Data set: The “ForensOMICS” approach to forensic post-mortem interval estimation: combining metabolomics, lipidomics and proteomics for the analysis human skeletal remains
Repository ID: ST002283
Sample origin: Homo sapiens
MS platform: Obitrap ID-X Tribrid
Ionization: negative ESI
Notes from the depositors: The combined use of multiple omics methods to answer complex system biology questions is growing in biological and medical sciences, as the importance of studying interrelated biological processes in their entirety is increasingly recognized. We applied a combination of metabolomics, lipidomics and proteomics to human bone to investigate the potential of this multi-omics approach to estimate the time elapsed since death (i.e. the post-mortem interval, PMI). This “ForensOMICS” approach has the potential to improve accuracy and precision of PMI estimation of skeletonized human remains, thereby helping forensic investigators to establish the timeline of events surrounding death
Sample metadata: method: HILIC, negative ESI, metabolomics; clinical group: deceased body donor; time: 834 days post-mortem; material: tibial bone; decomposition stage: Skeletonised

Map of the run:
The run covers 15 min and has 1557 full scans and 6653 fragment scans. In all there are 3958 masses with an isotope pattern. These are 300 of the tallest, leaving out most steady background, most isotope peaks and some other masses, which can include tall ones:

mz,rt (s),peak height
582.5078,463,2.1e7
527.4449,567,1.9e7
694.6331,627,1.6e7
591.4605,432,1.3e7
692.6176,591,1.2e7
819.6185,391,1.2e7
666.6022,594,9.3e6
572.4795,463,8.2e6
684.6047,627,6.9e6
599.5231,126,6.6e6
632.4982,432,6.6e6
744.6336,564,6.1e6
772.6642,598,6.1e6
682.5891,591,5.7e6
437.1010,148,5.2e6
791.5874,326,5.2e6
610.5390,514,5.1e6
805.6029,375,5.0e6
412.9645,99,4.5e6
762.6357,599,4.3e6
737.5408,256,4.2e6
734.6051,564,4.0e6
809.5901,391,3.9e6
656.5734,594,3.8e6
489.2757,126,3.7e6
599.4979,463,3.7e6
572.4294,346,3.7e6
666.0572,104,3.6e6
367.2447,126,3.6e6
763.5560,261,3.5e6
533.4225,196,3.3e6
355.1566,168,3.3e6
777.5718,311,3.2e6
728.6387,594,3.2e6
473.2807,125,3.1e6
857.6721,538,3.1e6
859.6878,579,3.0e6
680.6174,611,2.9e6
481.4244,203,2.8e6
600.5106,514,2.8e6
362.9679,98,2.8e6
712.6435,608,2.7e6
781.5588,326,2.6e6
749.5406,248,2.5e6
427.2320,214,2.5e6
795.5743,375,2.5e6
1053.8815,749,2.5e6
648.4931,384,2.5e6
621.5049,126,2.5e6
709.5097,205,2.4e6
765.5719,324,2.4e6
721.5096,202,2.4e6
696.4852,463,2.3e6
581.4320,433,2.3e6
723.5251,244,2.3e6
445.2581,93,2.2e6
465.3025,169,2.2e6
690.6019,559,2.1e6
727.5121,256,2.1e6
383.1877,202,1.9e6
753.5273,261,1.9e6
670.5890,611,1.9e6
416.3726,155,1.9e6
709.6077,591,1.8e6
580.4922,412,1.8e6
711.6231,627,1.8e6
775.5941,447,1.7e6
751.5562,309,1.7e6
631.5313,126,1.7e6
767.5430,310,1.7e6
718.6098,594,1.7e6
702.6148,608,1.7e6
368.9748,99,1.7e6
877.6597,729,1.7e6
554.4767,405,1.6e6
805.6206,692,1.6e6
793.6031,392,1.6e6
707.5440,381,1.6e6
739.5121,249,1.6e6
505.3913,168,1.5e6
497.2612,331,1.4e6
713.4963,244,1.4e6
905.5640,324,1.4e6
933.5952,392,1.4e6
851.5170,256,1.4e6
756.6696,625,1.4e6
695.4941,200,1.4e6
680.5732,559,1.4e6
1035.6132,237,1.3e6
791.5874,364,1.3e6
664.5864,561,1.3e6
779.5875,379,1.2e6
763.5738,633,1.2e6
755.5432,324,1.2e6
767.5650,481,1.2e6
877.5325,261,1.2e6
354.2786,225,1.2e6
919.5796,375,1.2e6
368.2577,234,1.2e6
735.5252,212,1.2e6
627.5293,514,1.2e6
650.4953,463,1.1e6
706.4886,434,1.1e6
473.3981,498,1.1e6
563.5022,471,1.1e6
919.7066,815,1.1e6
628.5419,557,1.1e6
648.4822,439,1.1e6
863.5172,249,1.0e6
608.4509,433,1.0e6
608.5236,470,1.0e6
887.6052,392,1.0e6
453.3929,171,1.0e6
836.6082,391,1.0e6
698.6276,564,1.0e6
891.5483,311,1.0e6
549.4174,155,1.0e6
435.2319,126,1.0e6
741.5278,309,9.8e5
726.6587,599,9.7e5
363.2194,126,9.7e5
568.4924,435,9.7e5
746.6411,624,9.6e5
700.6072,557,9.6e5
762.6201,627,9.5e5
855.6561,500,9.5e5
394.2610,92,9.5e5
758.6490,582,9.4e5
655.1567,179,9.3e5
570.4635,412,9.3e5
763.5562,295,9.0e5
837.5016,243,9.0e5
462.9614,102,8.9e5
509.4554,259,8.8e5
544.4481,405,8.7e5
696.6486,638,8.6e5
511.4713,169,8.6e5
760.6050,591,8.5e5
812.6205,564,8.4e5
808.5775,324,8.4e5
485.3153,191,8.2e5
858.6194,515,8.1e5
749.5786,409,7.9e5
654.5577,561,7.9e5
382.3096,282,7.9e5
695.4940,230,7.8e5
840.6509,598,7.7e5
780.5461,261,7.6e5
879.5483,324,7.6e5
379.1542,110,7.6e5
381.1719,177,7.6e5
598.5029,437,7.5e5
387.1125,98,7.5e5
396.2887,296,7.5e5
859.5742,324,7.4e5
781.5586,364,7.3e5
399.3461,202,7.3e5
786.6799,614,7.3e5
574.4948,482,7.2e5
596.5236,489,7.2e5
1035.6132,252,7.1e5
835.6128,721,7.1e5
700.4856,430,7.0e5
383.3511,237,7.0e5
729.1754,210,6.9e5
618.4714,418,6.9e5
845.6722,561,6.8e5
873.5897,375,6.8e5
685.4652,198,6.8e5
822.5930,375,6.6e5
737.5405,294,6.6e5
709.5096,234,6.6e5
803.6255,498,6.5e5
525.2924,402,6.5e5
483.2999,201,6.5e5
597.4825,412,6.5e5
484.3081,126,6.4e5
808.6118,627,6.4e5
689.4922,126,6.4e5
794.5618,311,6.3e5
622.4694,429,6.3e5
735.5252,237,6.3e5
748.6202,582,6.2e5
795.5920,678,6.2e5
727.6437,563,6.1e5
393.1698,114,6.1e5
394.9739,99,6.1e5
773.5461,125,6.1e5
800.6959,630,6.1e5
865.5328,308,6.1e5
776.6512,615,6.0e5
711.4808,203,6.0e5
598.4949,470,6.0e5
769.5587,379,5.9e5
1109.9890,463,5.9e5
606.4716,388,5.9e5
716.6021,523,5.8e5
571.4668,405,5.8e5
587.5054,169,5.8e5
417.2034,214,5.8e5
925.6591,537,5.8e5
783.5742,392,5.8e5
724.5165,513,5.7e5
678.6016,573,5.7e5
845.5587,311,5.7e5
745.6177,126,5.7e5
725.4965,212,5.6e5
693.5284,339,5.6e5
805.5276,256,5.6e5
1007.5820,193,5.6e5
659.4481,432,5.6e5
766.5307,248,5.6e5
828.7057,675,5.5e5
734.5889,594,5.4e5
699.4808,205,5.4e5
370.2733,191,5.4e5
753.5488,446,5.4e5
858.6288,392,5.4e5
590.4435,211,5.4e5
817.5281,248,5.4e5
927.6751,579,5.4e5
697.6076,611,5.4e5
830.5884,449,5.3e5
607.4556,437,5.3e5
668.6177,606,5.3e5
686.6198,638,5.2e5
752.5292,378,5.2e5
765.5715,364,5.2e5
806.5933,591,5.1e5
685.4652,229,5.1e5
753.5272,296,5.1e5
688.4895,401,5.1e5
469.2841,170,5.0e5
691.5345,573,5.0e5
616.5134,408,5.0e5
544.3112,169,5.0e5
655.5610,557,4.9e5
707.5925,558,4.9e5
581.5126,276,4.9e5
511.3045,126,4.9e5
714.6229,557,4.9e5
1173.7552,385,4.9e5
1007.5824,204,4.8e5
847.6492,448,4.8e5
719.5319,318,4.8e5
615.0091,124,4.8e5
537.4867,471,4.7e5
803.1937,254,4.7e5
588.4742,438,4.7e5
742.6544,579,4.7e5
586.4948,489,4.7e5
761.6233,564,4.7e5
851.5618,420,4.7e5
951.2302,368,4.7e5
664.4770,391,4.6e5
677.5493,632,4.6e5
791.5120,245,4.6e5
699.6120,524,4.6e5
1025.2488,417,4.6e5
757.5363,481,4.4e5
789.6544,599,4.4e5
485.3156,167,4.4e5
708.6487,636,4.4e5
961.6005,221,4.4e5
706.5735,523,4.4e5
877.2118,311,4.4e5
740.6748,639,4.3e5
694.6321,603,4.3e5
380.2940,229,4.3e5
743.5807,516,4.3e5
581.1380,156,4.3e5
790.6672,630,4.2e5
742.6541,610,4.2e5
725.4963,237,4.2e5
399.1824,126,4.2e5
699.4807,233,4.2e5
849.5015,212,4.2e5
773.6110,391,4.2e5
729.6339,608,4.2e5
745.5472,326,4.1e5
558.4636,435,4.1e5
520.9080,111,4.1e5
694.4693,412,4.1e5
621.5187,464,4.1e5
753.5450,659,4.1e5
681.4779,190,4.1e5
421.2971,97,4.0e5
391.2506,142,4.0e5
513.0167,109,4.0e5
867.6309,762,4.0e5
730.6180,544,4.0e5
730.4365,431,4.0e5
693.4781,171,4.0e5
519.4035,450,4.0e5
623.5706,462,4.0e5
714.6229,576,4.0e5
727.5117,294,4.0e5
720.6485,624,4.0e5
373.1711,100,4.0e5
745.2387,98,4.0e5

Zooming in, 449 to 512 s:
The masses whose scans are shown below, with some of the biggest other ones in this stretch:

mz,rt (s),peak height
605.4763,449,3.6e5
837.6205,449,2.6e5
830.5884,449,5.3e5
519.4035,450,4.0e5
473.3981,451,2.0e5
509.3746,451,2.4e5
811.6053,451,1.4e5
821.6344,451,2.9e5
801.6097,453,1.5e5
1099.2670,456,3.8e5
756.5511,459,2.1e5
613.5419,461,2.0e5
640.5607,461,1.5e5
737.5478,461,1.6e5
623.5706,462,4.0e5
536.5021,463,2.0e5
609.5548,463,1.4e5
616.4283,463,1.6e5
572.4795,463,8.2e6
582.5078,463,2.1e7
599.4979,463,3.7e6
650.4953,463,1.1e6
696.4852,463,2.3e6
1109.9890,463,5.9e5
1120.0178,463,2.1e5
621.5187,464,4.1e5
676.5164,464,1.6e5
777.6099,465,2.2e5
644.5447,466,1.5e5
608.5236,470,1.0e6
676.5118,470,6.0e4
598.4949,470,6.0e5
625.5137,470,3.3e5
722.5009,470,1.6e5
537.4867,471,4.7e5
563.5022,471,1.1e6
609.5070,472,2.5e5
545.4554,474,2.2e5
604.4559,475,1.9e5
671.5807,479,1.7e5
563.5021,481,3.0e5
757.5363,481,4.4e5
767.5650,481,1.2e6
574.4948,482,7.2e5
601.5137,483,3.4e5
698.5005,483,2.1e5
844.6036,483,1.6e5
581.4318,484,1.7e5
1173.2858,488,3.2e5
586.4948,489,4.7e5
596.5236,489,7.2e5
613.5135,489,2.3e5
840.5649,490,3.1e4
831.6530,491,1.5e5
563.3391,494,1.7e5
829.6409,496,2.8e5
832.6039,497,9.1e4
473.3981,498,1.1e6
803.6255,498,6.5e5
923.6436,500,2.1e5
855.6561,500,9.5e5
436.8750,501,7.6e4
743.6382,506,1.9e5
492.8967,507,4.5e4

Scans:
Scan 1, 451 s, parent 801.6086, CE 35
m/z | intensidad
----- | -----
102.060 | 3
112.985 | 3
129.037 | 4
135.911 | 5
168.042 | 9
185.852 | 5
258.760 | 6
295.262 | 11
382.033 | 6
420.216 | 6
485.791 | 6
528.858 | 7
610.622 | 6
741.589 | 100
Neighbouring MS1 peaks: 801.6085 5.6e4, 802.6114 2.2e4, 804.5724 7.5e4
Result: Level 3: SM 38:2;O2 | C43H85N2O6P | [M+HCOO]-.
Peaks:
- 741.589 = C42H82N2O6P- (loss of C2H4O2)
- 610.622 = C43H80N-
- 295.262 = C19H35O2-
- 168.042 = C4H11NO4P-

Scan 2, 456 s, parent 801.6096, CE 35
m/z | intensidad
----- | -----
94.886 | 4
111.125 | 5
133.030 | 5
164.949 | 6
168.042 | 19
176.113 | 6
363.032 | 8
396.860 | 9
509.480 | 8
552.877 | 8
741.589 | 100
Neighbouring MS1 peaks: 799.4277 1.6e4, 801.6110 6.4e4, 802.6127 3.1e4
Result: [M+HCOO]- of SM 38:2;O2, C43H85N2O6P (rule-based lipid annotation). Only the total of carbons and double bonds is known.
Peaks:
- 741.589 = C42H82N2O6P- (loss of C2H4O2)
- 168.042 = C4H11NO4P-
- 133.030 = C8H5O2-

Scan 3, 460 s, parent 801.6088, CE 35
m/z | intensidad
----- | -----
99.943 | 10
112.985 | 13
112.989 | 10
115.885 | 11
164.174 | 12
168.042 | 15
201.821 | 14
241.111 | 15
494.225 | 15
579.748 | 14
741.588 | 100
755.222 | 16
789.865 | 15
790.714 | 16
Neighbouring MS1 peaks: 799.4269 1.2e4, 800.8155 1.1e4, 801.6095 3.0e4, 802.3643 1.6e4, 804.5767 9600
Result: Level 3: SM 38:2;O2 | C43H85N2O6P | [M+HCOO]-. Only the total of carbons and double bonds is known.
Peaks:
- 741.588 = C42H82N2O6P- (loss of C2H4O2)
- 168.042 = C4H11NO4P-

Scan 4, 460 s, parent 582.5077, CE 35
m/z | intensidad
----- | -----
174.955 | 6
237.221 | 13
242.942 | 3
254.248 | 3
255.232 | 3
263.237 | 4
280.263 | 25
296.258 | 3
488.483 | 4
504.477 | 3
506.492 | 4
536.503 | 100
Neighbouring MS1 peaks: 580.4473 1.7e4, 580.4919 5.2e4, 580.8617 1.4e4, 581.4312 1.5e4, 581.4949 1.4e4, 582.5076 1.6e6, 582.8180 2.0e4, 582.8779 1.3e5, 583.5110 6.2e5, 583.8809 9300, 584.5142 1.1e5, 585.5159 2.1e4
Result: The ion is C35H68NO5-. Estimated probability 1.00. Likely class: Sphingolipids.
Peaks:
- 536.503 = C34H66NO3- (loss of CH2O2)
- 506.492 = C33H64NO2- (loss of C2H4O3)
- 488.483 = C33H62NO- (loss of C2H6O4)
- 280.263 = C18H34NO-
- 263.237 = C18H31O-
- 237.221 = C16H29O-

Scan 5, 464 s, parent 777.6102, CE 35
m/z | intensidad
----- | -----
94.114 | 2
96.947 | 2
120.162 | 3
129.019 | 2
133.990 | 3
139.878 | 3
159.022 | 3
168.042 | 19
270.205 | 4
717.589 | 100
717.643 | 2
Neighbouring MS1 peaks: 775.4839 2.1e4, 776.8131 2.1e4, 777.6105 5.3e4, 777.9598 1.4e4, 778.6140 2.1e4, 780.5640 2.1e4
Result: [M+HCOO]- of SM 36:0;O2, C41H85N2O6P (rule-based lipid annotation).
Peaks:
- 717.589 = C40H82N2O6P- (loss of C2H4O2)
- 270.205 = C15H28NO3-
- 168.042 = C4H11NO4P-

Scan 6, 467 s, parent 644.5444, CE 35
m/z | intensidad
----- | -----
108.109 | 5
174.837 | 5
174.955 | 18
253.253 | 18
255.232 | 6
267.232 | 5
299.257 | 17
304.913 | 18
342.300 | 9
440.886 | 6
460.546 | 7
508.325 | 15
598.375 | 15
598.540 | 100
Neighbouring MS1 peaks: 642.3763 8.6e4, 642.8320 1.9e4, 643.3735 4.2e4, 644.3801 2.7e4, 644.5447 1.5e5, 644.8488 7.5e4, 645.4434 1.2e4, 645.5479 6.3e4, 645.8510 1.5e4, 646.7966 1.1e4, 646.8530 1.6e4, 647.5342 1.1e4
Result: The ion is C37H74NO7-. Estimated probability 0.99.
Peaks:
- 598.540 = C36H72NO5- (loss of CH2O2)
- 342.300 = C20H40NO3-
- 299.257 = C18H35O3-
- 267.232 = C17H31O2-
- 255.232 = C16H31O2-
- 253.253 = C17H33O-

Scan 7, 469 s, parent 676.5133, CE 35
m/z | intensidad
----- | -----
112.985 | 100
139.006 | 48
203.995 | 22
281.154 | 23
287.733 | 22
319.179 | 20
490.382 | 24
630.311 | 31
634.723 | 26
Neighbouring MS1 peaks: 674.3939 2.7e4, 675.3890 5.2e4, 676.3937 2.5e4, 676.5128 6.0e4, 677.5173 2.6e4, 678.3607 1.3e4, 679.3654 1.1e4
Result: The ion is C38H71NNaO7-. This ion alone may not settle the call. Estimated probability 0.97.
Peaks:
- 490.382 = C28H53NNaO4-
- 112.985 = C2H2NaO4-

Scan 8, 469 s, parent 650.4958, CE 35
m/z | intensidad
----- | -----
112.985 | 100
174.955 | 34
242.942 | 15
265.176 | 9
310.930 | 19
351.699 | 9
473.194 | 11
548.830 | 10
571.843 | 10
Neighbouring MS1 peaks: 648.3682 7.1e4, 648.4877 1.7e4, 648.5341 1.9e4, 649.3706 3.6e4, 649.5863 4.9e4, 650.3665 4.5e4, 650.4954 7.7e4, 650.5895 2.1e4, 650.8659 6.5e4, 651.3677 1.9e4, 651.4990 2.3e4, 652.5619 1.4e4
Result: Comes out with scan 4, and the two masses fit one molecule, C34H67NO3, as [M+HCOO]- there and [M+HCOO+HCOONa]- here. The ion is then C36H69NNaO7-.
Peaks:
- 265.176 = C14H26NaO3-
- 112.985 = C2H2NaO4-

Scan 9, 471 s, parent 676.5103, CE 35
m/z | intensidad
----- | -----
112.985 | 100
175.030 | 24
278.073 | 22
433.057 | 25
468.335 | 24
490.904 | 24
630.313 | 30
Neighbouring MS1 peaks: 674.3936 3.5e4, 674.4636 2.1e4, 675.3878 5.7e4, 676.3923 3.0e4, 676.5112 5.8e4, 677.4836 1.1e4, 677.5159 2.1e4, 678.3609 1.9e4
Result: Best ion formula, uncertain: C38H71NNaO7-. This ion alone may not settle the call.

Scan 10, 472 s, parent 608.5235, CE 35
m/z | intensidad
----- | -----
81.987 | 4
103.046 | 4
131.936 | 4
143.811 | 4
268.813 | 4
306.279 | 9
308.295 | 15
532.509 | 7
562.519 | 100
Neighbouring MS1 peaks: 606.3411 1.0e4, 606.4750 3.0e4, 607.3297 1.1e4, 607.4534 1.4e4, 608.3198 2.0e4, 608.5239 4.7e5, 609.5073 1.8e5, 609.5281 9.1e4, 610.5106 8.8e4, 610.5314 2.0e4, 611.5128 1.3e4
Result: The ion is C37H70NO5-. Estimated probability 1.00.
Peaks:
- 562.519 = C36H68NO3- (loss of CH2O2)
- 532.509 = C35H66NO2- (loss of C2H4O3)
- 308.295 = C20H38NO-
- 306.279 = C20H36NO-

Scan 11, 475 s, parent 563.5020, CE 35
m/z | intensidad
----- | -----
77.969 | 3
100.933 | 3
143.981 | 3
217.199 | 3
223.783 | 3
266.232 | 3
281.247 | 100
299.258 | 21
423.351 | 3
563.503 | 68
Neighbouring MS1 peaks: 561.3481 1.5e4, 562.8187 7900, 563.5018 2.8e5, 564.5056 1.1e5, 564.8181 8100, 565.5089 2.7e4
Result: The ion is C36H67O4-. Estimated probability 1.00. Likely class: Fatty Acyls.
Peaks:
- 563.503 = precursor
- 299.258 = C18H35O3-
- 281.247 = C18H33O2-

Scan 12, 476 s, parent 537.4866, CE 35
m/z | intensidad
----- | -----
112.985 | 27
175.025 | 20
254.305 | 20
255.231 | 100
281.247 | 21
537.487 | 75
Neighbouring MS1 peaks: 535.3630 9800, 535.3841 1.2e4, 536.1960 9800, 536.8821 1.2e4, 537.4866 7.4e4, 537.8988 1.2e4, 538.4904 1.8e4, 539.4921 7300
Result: The ion is C34H65O4-. Estimated probability 0.98. Likely class: Fatty Acyls.
Peaks:
- 537.487 = precursor
- 281.247 = C18H33O2-
- 255.231 = C16H31O2-

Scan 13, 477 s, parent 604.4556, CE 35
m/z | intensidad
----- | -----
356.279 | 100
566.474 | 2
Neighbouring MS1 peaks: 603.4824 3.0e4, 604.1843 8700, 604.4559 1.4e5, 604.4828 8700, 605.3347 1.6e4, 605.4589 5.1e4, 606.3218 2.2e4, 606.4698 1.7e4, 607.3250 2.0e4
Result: Ranked ion formulas (unconfirmed): C36H62NO6- 0.59. If right, neutral C36H63NO6, [M-H]-. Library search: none.

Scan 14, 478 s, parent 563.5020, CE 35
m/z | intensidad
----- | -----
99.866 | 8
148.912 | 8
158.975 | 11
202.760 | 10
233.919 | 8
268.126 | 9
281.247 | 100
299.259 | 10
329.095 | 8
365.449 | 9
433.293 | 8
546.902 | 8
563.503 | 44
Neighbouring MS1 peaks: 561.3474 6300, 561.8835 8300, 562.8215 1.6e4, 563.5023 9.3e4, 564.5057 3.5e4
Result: The ion is C36H67O4-. Estimated probability 0.97. Likely class: Fatty Acyls. A better scan would help confirm this.
Peaks:
- 563.503 = precursor
- 299.259 = C18H35O3-
- 281.247 = C18H33O2-

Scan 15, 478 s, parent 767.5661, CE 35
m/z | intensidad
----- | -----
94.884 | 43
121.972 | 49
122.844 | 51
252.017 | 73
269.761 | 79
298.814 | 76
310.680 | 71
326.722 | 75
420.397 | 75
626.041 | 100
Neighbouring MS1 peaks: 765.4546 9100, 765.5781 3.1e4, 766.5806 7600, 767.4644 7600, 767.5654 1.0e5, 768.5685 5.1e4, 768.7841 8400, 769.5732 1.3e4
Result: Best ion formula, uncertain: C44H79O10-. This ion alone may not settle the call. Much of the strong signal is not assigned to this ion.

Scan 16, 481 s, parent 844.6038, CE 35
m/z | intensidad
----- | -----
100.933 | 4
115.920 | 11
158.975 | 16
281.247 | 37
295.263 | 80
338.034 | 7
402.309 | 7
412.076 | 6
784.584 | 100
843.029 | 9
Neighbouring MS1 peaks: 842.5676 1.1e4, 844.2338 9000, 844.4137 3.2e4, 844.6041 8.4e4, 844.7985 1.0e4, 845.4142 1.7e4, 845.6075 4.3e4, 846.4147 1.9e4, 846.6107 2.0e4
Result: PC 18:1_19:1, C45H86NO8P, [M+HCOO]-; phosphatidylcholine by its class-specific fragments. Double-bond positions are not determined.
Peaks:
- 784.584 = C44H83NO8P- (loss of C2H4O2)
- 295.263 = C19H35O2-
- 281.247 = C18H33O2-

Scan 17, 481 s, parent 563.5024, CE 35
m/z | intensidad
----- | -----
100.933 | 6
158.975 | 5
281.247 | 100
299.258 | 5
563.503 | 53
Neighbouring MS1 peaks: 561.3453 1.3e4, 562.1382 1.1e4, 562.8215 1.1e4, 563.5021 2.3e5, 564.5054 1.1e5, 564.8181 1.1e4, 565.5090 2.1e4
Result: The ion is C36H67O4-. Estimated probability 1.00.
Peaks:
- 563.503 = precursor
- 299.258 = C18H35O3-
- 281.247 = C18H33O2-

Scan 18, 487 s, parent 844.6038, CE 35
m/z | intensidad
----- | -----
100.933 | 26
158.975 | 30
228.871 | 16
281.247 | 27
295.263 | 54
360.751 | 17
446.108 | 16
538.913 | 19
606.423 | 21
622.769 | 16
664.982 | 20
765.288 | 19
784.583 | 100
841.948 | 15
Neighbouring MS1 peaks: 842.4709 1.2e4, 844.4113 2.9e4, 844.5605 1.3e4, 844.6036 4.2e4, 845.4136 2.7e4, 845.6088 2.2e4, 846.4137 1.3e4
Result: PC 18:1_19:1, C45H86NO8P, [M+HCOO]-; phosphatidylcholine by its class-specific fragments. Chain lengths come from the fragments; sn-positions and double-bond positions are open.
Peaks:
- 784.583 = C44H83NO8P- (loss of C2H4O2)
- 295.263 = C19H35O2-
- 281.247 = C18H33O2-

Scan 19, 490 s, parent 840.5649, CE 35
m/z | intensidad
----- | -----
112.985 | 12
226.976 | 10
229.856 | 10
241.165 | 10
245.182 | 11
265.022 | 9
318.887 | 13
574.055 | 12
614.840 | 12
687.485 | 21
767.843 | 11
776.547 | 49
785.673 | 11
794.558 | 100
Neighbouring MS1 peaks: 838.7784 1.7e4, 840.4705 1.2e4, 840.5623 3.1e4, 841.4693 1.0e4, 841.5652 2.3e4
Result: Precursor loses CH2O2 to 794.558, CH2O2 + H2O to 776.547. Formula: undetermined. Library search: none.

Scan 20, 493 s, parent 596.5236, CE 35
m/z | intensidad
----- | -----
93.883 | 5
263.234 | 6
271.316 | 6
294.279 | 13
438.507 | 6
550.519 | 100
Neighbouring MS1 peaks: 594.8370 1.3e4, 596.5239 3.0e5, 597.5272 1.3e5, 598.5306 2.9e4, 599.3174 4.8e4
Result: The ion is C36H70NO5-. Estimated probability 0.97. Likely class: Sphingolipids.
Peaks:
- 550.519 = C35H68NO3- (loss of CH2O2)
- 294.279 = C19H36NO-
- 263.234 = C18H31O-

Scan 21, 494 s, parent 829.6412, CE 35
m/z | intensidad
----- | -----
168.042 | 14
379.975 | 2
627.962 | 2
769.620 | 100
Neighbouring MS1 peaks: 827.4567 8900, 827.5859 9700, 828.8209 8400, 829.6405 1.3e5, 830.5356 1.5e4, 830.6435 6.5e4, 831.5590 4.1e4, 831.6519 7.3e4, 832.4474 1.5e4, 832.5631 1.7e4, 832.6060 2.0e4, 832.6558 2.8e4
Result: Level 3: SM 40:2;O2 | C45H89N2O6P | [M+HCOO]-. Only the total of carbons and double bonds is known.
Peaks:
- 769.620 = C44H86N2O6P- (loss of C2H4O2)
- 168.042 = C4H11NO4P-

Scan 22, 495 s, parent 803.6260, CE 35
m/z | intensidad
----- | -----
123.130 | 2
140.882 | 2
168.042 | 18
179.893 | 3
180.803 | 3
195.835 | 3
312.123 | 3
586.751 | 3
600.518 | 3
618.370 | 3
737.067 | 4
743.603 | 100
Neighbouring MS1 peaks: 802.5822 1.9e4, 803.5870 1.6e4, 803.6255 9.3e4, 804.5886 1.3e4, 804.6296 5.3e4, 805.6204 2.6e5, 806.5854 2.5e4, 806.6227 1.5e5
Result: Level 3: SM 38:1;O2 | C43H87N2O6P | [M+HCOO]-.
Peaks:
- 743.603 = C42H84N2O6P- (loss of C2H4O2)
- 168.042 = C4H11NO4P-

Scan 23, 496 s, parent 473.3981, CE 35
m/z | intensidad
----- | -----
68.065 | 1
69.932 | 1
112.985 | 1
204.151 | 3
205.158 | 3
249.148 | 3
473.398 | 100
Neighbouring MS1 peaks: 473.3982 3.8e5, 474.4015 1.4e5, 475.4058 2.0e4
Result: C31H53O3-; most likely C31H54O3 as [M-H]-. No structure assigned. Estimated probability 0.96. Likely class: Benzene and substituted derivatives.
Peaks:
- 473.398 = precursor
- 249.148 = C15H21O3-
- 205.158 = C14H21O-
Possible structures for C31H54O3 [M-H]- (probability):
- hexadecyl 3,5-ditert-butyl-4-hydroxybenzoate, CCCCCCCCCCCCCCCCOC(=O)c1cc(C(C)(C)C)c(O)c(C(C)(C)C)c1, p=31%
- none of these, p=69%

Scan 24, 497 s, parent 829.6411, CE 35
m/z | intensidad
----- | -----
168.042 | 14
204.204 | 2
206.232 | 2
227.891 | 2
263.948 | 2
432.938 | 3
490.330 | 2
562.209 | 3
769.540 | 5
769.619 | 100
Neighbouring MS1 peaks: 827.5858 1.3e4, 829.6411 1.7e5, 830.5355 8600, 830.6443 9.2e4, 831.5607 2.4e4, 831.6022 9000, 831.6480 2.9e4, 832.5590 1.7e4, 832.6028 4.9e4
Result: sphingomyelin; SM 40:2;O2; C45H89N2O6P; [M+HCOO]-. Sum composition; the individual chains are not resolved.
Peaks:
- 769.619 = C44H86N2O6P- (loss of C2H4O2)
- 168.042 = C4H11NO4P-

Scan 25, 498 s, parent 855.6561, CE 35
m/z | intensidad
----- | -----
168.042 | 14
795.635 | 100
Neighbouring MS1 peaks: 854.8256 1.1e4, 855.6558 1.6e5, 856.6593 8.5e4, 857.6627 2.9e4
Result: Level 3: SM 42:3;O2 | C47H91N2O6P | [M+HCOO]-. Only the total of carbons and double bonds is known.
Peaks:
- 795.635 = C46H88N2O6P- (loss of C2H4O2)
- 168.042 = C4H11NO4P-

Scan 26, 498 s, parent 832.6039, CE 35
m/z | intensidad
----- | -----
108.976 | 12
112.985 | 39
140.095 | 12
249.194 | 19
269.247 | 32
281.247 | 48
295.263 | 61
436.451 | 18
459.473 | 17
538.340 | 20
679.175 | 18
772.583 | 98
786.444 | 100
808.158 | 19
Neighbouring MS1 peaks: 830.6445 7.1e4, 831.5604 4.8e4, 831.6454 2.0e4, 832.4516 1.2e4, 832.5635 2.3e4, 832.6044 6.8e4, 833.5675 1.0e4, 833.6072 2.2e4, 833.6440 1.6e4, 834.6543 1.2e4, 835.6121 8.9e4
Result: Level 3: PC 17:0_19:1 | C44H86NO8P | [M+HCOO]-. Chain lengths come from the fragments; sn-positions and double-bond positions are open.
Peaks:
- 772.583 = C43H83NO8P- (loss of C2H4O2)
- 436.451 = C29H58NO-
- 295.263 = C19H35O2-
- 281.247 = C18H33O2-
- 269.247 = C17H33O2-

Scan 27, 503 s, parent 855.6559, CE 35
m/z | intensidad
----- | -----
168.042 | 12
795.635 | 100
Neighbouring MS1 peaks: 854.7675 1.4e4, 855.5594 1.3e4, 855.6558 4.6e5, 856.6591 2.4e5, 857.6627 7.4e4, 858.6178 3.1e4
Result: SM 42:3;O2, C47H91N2O6P, [M+HCOO]-; sphingomyelin by its class-specific fragments. Sum composition; the individual chains are not resolved.
Peaks:
- 795.635 = C46H88N2O6P- (loss of C2H4O2)
- 168.042 = C4H11NO4P-

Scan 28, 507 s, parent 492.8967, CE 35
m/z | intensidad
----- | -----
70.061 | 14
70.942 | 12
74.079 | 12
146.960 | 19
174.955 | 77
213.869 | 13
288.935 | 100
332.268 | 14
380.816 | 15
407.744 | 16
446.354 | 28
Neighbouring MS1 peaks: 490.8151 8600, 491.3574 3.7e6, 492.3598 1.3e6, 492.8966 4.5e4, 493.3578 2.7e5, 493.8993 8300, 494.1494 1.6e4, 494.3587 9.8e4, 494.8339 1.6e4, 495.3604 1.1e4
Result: Reads as inorganic or metal-containing ion. Estimated probability 0.80. The spectrum may be mixed.

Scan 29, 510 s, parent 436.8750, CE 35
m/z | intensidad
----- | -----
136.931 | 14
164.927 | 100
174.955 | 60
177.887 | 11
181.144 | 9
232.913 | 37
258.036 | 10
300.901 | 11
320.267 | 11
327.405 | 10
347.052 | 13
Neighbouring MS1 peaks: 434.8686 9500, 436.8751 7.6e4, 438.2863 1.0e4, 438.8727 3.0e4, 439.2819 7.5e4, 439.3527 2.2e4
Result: Reads as inorganic or metal-containing ion. Estimated probability 0.80.

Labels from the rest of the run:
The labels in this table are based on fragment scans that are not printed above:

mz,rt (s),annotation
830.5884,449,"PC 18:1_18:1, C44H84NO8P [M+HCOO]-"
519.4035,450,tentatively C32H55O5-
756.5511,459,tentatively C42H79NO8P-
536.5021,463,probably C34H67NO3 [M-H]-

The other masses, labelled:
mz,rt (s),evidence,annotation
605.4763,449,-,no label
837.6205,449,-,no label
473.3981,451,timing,probably [M-H]- of the molecule that gives 519.4035 (tentatively C31H54O3)
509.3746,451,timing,probably [M+Cl]- of the molecule that gives 519.4035 (tentatively C31H54O3)
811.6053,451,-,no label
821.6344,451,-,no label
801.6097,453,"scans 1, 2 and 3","SM 38:2;O2, C43H85N2O6P [M+HCOO]-"
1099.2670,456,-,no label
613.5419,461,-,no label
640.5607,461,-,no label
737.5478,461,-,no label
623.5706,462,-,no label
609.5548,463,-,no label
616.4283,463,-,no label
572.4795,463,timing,probably [M+Cl]- of the molecule that gives 536.5021 (C34H67NO3)
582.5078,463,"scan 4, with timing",probably [M+HCOO]- of the molecule that gives 536.5021 (C34H67NO3)
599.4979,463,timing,probably [M+NO3]- of the molecule that gives 536.5021 (C34H67NO3)
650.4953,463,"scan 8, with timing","probably C36H69NNaO7-, though it may just be [M+CF3COO]- of the molecule that gives 536.5021 (C34H67NO3)"
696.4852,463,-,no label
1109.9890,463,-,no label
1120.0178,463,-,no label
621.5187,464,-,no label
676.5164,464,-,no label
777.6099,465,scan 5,"SM 36:0;O2, C41H85N2O6P [M+HCOO]-"
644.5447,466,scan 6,C37H74NO7-
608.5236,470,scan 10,"C37H70NO5-, which with 598.4949 and 625.5137 fits [M+HCOO]- of C36H69NO3"
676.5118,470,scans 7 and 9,probably C38H71NNaO7-
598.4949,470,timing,probably [M+Cl]- of the molecule that gives 608.5236 (C36H69NO3)
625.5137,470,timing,probably [M+NO3]- of the molecule that gives 608.5236 (C36H69NO3)
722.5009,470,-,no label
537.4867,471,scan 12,C34H65O4-
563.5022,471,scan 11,C36H67O4-
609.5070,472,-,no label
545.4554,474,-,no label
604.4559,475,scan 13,no label
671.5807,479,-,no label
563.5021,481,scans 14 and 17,probably C36H67O4-
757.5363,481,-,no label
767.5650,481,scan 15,tentatively C44H79O10- (the spectrum may be mixed)
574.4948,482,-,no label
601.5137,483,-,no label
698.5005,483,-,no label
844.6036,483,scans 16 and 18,"PC 18:1_19:1, C45H86NO8P [M+HCOO]-"
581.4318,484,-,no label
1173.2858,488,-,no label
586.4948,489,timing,probably [M+Cl]- of the molecule that gives 596.5236 (C35H69NO3)
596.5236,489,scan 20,"C36H70NO5-, which with 586.4948 and 613.5135 fits [M+HCOO]- of C35H69NO3"
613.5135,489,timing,probably [M+NO3]- of the molecule that gives 596.5236 (C35H69NO3)
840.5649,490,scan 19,no label
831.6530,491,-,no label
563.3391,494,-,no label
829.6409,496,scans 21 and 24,"SM 40:2;O2, C45H89N2O6P [M+HCOO]-"
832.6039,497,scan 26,"PC 17:0_19:1, C44H86NO8P [M+HCOO]-"
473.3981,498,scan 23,probably C31H54O3 [M-H]-
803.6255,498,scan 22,"SM 38:1;O2, C43H87N2O6P [M+HCOO]-"
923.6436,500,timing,probably [M+HCOO+HCOONa]- of the molecule that gives 855.6561 (SM 42:3;O2)
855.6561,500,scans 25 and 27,"SM 42:3;O2, C47H91N2O6P [M+HCOO]-"
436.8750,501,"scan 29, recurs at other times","probably an inorganic or metal-containing ion (perhaps background, or a peak's tail)"
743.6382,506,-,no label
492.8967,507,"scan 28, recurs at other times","probably an inorganic or metal-containing ion (perhaps background, or a peak's tail)"

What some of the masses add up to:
- At 450 s, 3 masses probably come from one molecule, C31H54O3: 519.4035 [M+HCOO]-, 473.3981 [M-H]- and 509.3746 [M+Cl]-.
- At 463 s, 4 masses probably come from one molecule, C34H67NO3: 536.5021 [M-H]-, 582.5078 [M+HCOO]-, 572.4795 [M+Cl]- and 599.4979 [M+NO3]-.
- At 470 s, 3 masses probably come from one molecule, C36H69NO3: 608.5236 [M+HCOO]-, 598.4949 [M+Cl]- and 625.5137 [M+NO3]-.
- At 489 s, 3 masses probably come from one molecule, C35H69NO3: 596.5236 [M+HCOO]-, 586.4948 [M+Cl]- and 613.5135 [M+NO3]-.
- At 500 s, 2 masses probably come from one molecule, SM 42:3;O2 (C47H91N2O6P): 855.6561 [M+HCOO]- and 923.6436 [M+HCOO+HCOONa]-.